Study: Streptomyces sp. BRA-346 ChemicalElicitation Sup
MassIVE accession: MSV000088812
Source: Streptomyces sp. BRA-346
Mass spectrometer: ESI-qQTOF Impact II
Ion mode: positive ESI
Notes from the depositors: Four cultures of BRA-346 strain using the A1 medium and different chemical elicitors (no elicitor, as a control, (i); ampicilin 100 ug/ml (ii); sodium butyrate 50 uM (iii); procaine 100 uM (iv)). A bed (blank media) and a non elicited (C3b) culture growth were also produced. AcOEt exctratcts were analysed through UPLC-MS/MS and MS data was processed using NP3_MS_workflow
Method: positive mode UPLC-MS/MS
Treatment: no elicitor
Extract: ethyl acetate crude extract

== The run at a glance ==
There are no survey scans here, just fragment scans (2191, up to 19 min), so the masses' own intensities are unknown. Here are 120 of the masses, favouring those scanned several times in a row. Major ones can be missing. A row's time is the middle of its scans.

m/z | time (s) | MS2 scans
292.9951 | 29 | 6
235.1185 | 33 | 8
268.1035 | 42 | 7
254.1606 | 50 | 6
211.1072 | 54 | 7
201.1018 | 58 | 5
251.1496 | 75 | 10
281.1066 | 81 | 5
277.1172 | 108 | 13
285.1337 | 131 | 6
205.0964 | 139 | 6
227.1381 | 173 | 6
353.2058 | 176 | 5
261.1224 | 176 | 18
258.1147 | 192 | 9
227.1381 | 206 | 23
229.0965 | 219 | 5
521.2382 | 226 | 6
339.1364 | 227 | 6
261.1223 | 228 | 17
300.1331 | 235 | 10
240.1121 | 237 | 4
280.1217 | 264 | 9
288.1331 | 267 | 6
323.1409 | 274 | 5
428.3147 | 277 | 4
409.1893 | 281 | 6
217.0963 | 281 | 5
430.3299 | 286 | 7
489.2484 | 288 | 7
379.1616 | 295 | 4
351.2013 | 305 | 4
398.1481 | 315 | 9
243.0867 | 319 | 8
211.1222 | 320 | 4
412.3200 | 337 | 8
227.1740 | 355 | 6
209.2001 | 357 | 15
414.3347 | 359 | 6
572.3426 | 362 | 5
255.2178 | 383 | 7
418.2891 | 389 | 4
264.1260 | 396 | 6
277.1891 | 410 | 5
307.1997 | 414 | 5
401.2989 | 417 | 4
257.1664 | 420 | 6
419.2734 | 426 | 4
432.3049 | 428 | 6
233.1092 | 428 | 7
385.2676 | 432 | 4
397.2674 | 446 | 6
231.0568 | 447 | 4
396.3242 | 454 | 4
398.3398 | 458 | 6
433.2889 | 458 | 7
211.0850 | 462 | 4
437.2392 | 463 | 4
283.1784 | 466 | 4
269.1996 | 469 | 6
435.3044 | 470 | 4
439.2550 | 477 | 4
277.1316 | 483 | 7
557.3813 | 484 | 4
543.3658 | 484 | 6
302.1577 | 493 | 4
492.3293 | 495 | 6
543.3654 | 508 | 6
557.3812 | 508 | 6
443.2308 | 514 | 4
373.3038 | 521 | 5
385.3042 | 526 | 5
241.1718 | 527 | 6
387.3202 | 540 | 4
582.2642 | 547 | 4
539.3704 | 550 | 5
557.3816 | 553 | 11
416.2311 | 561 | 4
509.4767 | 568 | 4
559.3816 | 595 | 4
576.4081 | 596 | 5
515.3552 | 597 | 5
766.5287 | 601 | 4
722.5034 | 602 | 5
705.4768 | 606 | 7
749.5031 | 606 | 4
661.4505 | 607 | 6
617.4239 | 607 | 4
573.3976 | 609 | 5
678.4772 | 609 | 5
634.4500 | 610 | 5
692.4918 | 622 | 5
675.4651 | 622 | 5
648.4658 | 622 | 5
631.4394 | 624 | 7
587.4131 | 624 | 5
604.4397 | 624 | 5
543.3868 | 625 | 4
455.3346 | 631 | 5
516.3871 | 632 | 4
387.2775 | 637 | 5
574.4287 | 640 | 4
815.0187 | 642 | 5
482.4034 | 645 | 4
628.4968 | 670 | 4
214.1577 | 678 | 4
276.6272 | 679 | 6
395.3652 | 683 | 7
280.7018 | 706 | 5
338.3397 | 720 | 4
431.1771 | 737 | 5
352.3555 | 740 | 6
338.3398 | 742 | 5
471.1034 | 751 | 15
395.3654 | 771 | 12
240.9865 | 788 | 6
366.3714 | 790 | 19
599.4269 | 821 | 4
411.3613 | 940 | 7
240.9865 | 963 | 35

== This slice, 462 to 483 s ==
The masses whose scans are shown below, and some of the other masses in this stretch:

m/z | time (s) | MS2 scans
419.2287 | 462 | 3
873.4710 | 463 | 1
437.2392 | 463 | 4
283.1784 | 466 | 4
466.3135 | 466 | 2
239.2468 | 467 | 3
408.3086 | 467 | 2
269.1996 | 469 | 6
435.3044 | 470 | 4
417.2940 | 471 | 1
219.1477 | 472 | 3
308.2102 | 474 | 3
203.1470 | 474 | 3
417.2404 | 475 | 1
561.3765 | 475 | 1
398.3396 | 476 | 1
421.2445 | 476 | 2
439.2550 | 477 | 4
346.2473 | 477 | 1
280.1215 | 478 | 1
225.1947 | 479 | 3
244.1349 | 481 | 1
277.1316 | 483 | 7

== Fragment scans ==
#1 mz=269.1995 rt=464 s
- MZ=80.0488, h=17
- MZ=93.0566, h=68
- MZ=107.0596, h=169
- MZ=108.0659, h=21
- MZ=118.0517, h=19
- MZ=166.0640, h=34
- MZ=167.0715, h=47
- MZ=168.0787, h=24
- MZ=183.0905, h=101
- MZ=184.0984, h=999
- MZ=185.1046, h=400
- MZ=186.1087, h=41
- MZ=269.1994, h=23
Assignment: 6PPD, CC(C)CC(C)Nc1ccc(Nc2ccccc2)cc1; C18H24N2, [M+H]+. No standard was run. Likely class: Organonitrogen compounds.
Annotated peaks: 107.0596: C6H7N2+ (C12H18 lost); 183.0905: C12H11N2+ (C6H14 lost); 184.0984: C12H12N2+•; 269.1994: precursor
Structure candidates for C18H24N2 [M+H]+, most likely first: 0.96 6PPD, CC(C)CC(C)Nc1ccc(Nc2ccccc2)cc1; 0.04 other

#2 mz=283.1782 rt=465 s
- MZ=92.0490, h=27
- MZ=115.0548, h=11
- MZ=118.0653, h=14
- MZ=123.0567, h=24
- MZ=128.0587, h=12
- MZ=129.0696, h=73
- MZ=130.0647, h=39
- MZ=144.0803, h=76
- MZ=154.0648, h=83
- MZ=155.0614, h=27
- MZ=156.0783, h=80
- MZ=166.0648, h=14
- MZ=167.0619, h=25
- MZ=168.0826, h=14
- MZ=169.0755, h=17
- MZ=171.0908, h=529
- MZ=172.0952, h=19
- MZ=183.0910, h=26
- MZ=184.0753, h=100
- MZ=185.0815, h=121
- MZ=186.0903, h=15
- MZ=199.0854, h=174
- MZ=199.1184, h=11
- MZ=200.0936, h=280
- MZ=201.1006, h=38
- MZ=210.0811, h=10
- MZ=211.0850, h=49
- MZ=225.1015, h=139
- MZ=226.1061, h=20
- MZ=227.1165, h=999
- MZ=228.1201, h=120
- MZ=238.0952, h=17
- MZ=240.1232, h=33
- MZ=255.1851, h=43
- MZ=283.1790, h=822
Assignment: Likely formula C18H22N2O ([M+H]+, ion C18H23N2O+).
Annotated peaks: 129.0696: C10H9+ (C8H14N2O lost); 144.0803: C10H10N+ (C8H13NO lost); 154.0648: C11H8N+ (C7H15NO lost); 171.0908: C11H11N2+ (C7H12O lost); 184.0753: C12H10NO+ (C6H13N lost); 199.0854: C12H11N2O+ (C6H12 lost); 200.0936: C12H12N2O+•; 211.0850: C13H11N2O+ (C5H12 lost); 225.1015: C14H13N2O+ (C4H10 lost); 227.1165: C14H15N2O+ (C4H8 lost); 255.1851: C17H23N2+ (CO lost); 283.1790: precursor

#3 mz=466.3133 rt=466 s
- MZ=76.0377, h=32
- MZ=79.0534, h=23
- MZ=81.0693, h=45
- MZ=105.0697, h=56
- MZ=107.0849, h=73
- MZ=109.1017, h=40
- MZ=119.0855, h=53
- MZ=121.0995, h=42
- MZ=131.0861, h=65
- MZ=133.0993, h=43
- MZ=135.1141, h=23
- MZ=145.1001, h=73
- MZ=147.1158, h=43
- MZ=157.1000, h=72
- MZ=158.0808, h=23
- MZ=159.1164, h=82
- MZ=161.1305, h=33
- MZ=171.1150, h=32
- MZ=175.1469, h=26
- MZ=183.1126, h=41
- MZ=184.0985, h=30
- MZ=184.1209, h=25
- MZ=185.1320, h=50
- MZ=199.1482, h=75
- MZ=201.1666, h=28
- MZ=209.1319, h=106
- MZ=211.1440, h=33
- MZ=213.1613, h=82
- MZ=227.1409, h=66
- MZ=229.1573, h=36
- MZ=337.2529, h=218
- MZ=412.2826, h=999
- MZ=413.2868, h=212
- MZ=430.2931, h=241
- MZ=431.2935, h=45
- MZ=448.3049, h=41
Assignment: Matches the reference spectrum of glycocholic acid. Formula C26H43NO6, ion [M+H]+, structure CC(CCC(=O)NCC(=O)O)C1CCC2C3C(O)CC4CC(O)CCC4(C)C3CC(O)C12C.
Annotated peaks: 79.0534: C6H7+; 81.0693: C6H9+; 105.0697: C8H9+; 107.0849: C8H11+; 119.0855: C9H11+; 145.1001: C11H13+; 147.1158: C11H15+; 157.1000: C12H13+; 158.0808: C7H12NO3+ from *C(C)CCC(=O)NCC(=O)O; 159.1164: C12H15+; 185.1320: C14H17+; 199.1482: C15H19+; 209.1319: C16H17+; 227.1409: C16H19O+; 337.2529: C24H33O+; 412.2826: C26H38NO3+ (3 H2O lost); 430.2931: C26H40NO4+ (2 H2O lost); 448.3049: C26H42NO5+ (H2O lost)

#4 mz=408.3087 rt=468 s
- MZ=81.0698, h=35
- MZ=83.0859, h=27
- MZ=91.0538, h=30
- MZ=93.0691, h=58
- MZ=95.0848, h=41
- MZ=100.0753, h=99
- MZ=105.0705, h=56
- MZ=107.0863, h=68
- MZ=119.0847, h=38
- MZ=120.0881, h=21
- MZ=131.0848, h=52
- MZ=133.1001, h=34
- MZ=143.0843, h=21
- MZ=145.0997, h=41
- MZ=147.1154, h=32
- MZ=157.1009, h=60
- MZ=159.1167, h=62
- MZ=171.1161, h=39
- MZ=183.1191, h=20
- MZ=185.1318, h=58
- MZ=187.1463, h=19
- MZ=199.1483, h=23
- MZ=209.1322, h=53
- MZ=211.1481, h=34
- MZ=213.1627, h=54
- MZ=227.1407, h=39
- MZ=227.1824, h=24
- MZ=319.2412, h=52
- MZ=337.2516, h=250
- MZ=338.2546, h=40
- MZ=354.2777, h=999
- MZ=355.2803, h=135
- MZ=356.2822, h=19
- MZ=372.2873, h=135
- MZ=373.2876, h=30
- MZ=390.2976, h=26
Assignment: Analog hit: a known compound | CC(CCC(=O)OCCN)C1CCC2C3C(O)CC4CC(O)CCC4(C)C3CC(O)C12C | [M+H]+ | delta -44.0262 | -C2H4O. 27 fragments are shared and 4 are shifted. Formula C24H41NO4, [M+H]+. The formula is firmer than the structure.
Annotated peaks: 93.0691: C7H9+; 95.0848: C7H11+; 100.0753: C5H10NO+; 119.0847: C9H11+; 131.0848: C10H11+; 133.1001: C10H13+; 143.0843: C11H11+; 147.1154: C11H15+; 157.1009: C12H13+; 159.1167: C12H15+; 171.1161: C13H15+; 185.1318: C14H17+; 187.1463: C14H19+; 199.1483: C15H19+; 209.1322: C16H17+; 211.1481: C16H19+; 213.1627: C16H21+; 319.2412: C24H31+; 337.2516: C24H33O+; 354.2777: C24H36NO+ (3 H2O lost); 372.2873: C24H38NO2+ (2 H2O lost); 390.2976: C24H40NO3+ (H2O lost)

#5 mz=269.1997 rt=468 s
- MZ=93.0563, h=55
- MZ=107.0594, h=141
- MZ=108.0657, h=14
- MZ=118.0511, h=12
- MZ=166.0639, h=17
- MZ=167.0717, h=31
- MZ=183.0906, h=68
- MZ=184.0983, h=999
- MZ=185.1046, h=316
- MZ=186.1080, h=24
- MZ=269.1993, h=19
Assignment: 6PPD, CC(C)CC(C)Nc1ccc(Nc2ccccc2)cc1; C18H24N2, [M+H]+. No standard was run. Likely class: Organonitrogen compounds.
Annotated peaks: 107.0594: C6H7N2+ (C12H18 lost); 183.0906: C12H11N2+ (C6H14 lost); 184.0983: C12H12N2+•; 269.1993: precursor
Structure candidates for C18H24N2 [M+H]+, most likely first: 0.96 6PPD, CC(C)CC(C)Nc1ccc(Nc2ccccc2)cc1; 0.04 other

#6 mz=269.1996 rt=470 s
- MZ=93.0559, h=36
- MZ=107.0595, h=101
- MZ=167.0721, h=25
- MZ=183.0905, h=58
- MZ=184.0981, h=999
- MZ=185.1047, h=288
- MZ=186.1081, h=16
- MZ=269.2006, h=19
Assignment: 6PPD, CC(C)CC(C)Nc1ccc(Nc2ccccc2)cc1; C18H24N2, [M+H]+. No standard was run.
Annotated peaks: 107.0595: C6H7N2+ (C12H18 lost); 183.0905: C12H11N2+ (C6H14 lost); 184.0981: C12H12N2+•; 269.2006: precursor
Structure candidates for C18H24N2 [M+H]+, most likely first: 0.96 6PPD, CC(C)CC(C)Nc1ccc(Nc2ccccc2)cc1; 0.04 other

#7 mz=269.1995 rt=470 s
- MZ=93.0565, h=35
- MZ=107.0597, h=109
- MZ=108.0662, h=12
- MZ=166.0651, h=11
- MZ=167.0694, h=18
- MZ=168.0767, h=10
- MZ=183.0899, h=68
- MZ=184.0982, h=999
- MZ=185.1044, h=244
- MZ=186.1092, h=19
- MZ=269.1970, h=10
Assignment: 6PPD, CC(C)CC(C)Nc1ccc(Nc2ccccc2)cc1; C18H24N2, [M+H]+. No standard was run. Likely class: Organonitrogen compounds.
Annotated peaks: 107.0597: C6H7N2+ (C12H18 lost); 183.0899: C12H11N2+ (C6H14 lost); 184.0982: C12H12N2+•; 269.1970: precursor
Structure candidates for C18H24N2 [M+H]+, most likely first: 0.96 6PPD, CC(C)CC(C)Nc1ccc(Nc2ccccc2)cc1; 0.04 other

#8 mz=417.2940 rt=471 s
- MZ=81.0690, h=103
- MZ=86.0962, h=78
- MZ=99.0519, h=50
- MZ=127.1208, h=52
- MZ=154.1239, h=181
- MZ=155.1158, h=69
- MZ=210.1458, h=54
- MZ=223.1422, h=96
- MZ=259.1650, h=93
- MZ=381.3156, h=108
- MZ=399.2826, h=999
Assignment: Ion formula probably C21H41N2O6+. Another ion of the same compound would help confirm this.
Annotated peaks: 81.0690: C6H9+; 86.0962: C5H12N+; 223.1422: C12H19N2O2+; 259.1650: C12H23N2O4+ (C9H18O2 lost); 399.2826: C21H39N2O5+ (H2O lost)

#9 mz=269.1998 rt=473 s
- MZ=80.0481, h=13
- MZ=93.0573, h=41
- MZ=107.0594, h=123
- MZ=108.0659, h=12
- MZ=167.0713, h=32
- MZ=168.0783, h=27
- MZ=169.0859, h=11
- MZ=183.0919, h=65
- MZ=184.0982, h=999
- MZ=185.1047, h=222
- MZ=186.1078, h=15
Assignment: 6PPD, CC(C)CC(C)Nc1ccc(Nc2ccccc2)cc1; C18H24N2, [M+H]+. No standard was run.
Annotated peaks: 107.0594: C6H7N2+ (C12H18 lost); 184.0982: C12H12N2+•
Structure candidates for C18H24N2 [M+H]+, most likely first: 0.96 6PPD, CC(C)CC(C)Nc1ccc(Nc2ccccc2)cc1; 0.04 other

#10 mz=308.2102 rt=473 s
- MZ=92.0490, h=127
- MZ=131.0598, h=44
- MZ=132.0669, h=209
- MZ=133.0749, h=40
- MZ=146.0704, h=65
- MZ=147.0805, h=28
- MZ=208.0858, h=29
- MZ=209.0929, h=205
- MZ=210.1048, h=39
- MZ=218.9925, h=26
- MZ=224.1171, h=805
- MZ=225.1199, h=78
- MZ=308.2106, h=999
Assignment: Ion formula probably C20H26N3+.
Annotated peaks: 92.0490: C6H6N+; 131.0598: C8H7N2+ (C12H19N lost); 132.0669: C8H8N2+•; 133.0749: C8H9N2+ (C12H17N lost); 146.0704: C8H8N3+ (C12H18 lost); 209.0929: C13H11N3+•; 224.1171: C14H14N3+ (C6H12 lost); 308.2106: precursor

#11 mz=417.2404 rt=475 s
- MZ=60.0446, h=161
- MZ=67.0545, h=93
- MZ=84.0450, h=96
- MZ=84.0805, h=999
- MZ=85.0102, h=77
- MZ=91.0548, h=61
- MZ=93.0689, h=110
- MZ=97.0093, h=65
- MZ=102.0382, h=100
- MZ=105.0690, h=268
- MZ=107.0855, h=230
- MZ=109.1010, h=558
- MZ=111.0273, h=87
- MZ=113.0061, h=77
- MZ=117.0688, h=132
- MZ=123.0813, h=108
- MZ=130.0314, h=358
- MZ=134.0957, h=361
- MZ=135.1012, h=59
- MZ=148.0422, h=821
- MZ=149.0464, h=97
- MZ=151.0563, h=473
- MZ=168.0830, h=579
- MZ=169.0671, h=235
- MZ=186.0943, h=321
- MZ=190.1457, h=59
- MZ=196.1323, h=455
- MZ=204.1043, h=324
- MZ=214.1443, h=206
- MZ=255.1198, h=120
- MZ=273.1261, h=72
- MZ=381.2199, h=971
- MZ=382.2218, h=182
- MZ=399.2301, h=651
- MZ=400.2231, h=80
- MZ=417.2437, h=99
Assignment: Mass differences fit H2O to 399.2301, 2 H2O to 381.2199. By mass alone: 134.0957 C9H12N+, 117.0688 C9H9+, 109.1010 C8H13+, 107.0855 C8H11+, 105.0690 C8H9+, 93.0689 C7H9+, 91.0548 C7H7+, 84.0805 C5H10N+, 84.0450 C4H6NO+, 67.0545 C5H7+, 60.0446 C2H6NO+. Formula candidates: C20H37N2O5S+, score 0.18. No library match.

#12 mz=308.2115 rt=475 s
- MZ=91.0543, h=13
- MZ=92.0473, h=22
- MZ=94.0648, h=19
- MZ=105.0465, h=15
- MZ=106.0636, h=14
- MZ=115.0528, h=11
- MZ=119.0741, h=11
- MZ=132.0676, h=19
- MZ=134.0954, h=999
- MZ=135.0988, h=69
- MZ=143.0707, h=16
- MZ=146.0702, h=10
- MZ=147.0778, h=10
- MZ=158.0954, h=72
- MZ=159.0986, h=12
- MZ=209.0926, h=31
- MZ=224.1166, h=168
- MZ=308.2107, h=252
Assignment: Formula candidates: C20H26N3+, score 0.52. Under C20H26N3+: fragment formulas: 224.1166 C14H14N3+, 158.0954 C11H12N+, 134.0954 C9H12N+. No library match.

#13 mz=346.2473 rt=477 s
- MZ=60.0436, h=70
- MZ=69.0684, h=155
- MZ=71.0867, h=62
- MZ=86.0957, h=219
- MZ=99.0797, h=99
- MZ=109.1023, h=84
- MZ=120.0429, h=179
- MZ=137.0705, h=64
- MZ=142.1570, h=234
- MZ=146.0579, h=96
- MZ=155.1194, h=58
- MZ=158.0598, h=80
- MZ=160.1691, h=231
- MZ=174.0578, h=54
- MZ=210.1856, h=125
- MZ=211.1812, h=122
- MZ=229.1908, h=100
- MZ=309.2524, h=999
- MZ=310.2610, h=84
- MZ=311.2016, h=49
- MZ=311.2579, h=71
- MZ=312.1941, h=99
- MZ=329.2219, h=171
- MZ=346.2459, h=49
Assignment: Mass differences fit NH3 to 329.2219. By mass alone: 160.1691 C9H22NO+, 137.0705 C7H9N2O+, 86.0957 C5H12N+, 60.0436 C2H6NO+. No formula scored well. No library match.

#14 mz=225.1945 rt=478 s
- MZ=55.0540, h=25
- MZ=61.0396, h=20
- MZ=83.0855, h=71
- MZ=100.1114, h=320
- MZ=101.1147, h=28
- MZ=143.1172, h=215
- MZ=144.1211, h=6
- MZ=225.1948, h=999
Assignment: Dicyclohexylurea, O=C(NC1CCCCC1)NC1CCCCC1; C13H24N2O, [M+H]+. No standard was run.
Annotated peaks: 55.0540: C4H7+ (C9H18N2O lost); 83.0855: C6H11+ from *C1CCCCC1; 100.1114: C6H14N+ from *NC1CCCCC1; 143.1172: C7H15N2O+ from *NC(=O)NC1CCCCC1; 225.1948: precursor
Structure candidates for C13H24N2O [M+H]+, most likely first: 0.98 Dicyclohexylurea, O=C(NC1CCCCC1)NC1CCCCC1; 0.02 other

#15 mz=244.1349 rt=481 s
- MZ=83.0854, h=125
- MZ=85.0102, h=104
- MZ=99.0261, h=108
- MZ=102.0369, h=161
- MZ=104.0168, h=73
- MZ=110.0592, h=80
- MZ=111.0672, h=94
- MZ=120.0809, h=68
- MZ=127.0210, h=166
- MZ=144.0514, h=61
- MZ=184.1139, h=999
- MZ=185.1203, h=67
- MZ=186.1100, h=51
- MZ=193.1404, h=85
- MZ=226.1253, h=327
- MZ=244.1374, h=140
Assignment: Ion formula probably C12H22NO2S+.
Annotated peaks: 83.0854: C6H11+ (C6H11NO2S lost); 85.0102: C4H5S+ (C8H17NO2 lost); 99.0261: C5H7S+ (C7H15NO2 lost); 102.0369: C4H8NS+ (C8H14O2 lost); 104.0168: C3H6NOS+ (C9H16O lost); 110.0592: C6H8NO+ (C6H14OS lost); 120.0809: C8H10N+; 127.0210: C6H7OS+ (C6H15NO lost); 184.1139: C10H18NS+ (C2H4O2 lost); 226.1253: C12H20NOS+ (H2O lost); 244.1374: precursor

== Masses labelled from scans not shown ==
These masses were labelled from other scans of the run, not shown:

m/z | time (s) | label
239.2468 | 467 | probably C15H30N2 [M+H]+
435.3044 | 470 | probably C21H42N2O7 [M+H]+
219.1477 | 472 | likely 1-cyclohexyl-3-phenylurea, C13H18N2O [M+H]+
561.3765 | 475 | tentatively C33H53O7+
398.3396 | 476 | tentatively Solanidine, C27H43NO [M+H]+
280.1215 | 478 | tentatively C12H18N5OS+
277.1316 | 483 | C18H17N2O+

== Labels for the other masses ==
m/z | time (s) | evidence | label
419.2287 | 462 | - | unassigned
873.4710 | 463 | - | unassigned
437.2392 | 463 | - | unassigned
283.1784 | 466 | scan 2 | probably C18H22N2O [M+H]+
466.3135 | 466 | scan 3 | putatively glycocholic acid, C26H43NO6 [M+H]+
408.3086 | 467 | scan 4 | probably C24H41NO4 [M+H]+
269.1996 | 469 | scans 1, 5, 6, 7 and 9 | 6PPD, C18H24N2 [M+H]+, usually a lab contaminant
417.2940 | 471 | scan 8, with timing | probably [M+H-H2O]+ of the molecule that gives 435.3044 (C21H42N2O7)
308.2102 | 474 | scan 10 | tentatively C20H26N3+
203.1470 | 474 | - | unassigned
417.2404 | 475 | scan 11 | unassigned
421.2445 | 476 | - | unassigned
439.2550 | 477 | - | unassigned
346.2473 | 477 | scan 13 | unassigned
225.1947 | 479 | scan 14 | Dicyclohexylurea, C13H24N2O [M+H]+, usually a lab contaminant
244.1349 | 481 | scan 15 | tentatively C12H22NO2S+

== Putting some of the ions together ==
- At 470 s, 2 masses probably come from one molecule, C21H42N2O7: 435.3044 [M+H]+ and 417.2940 [M+H-H2O]+.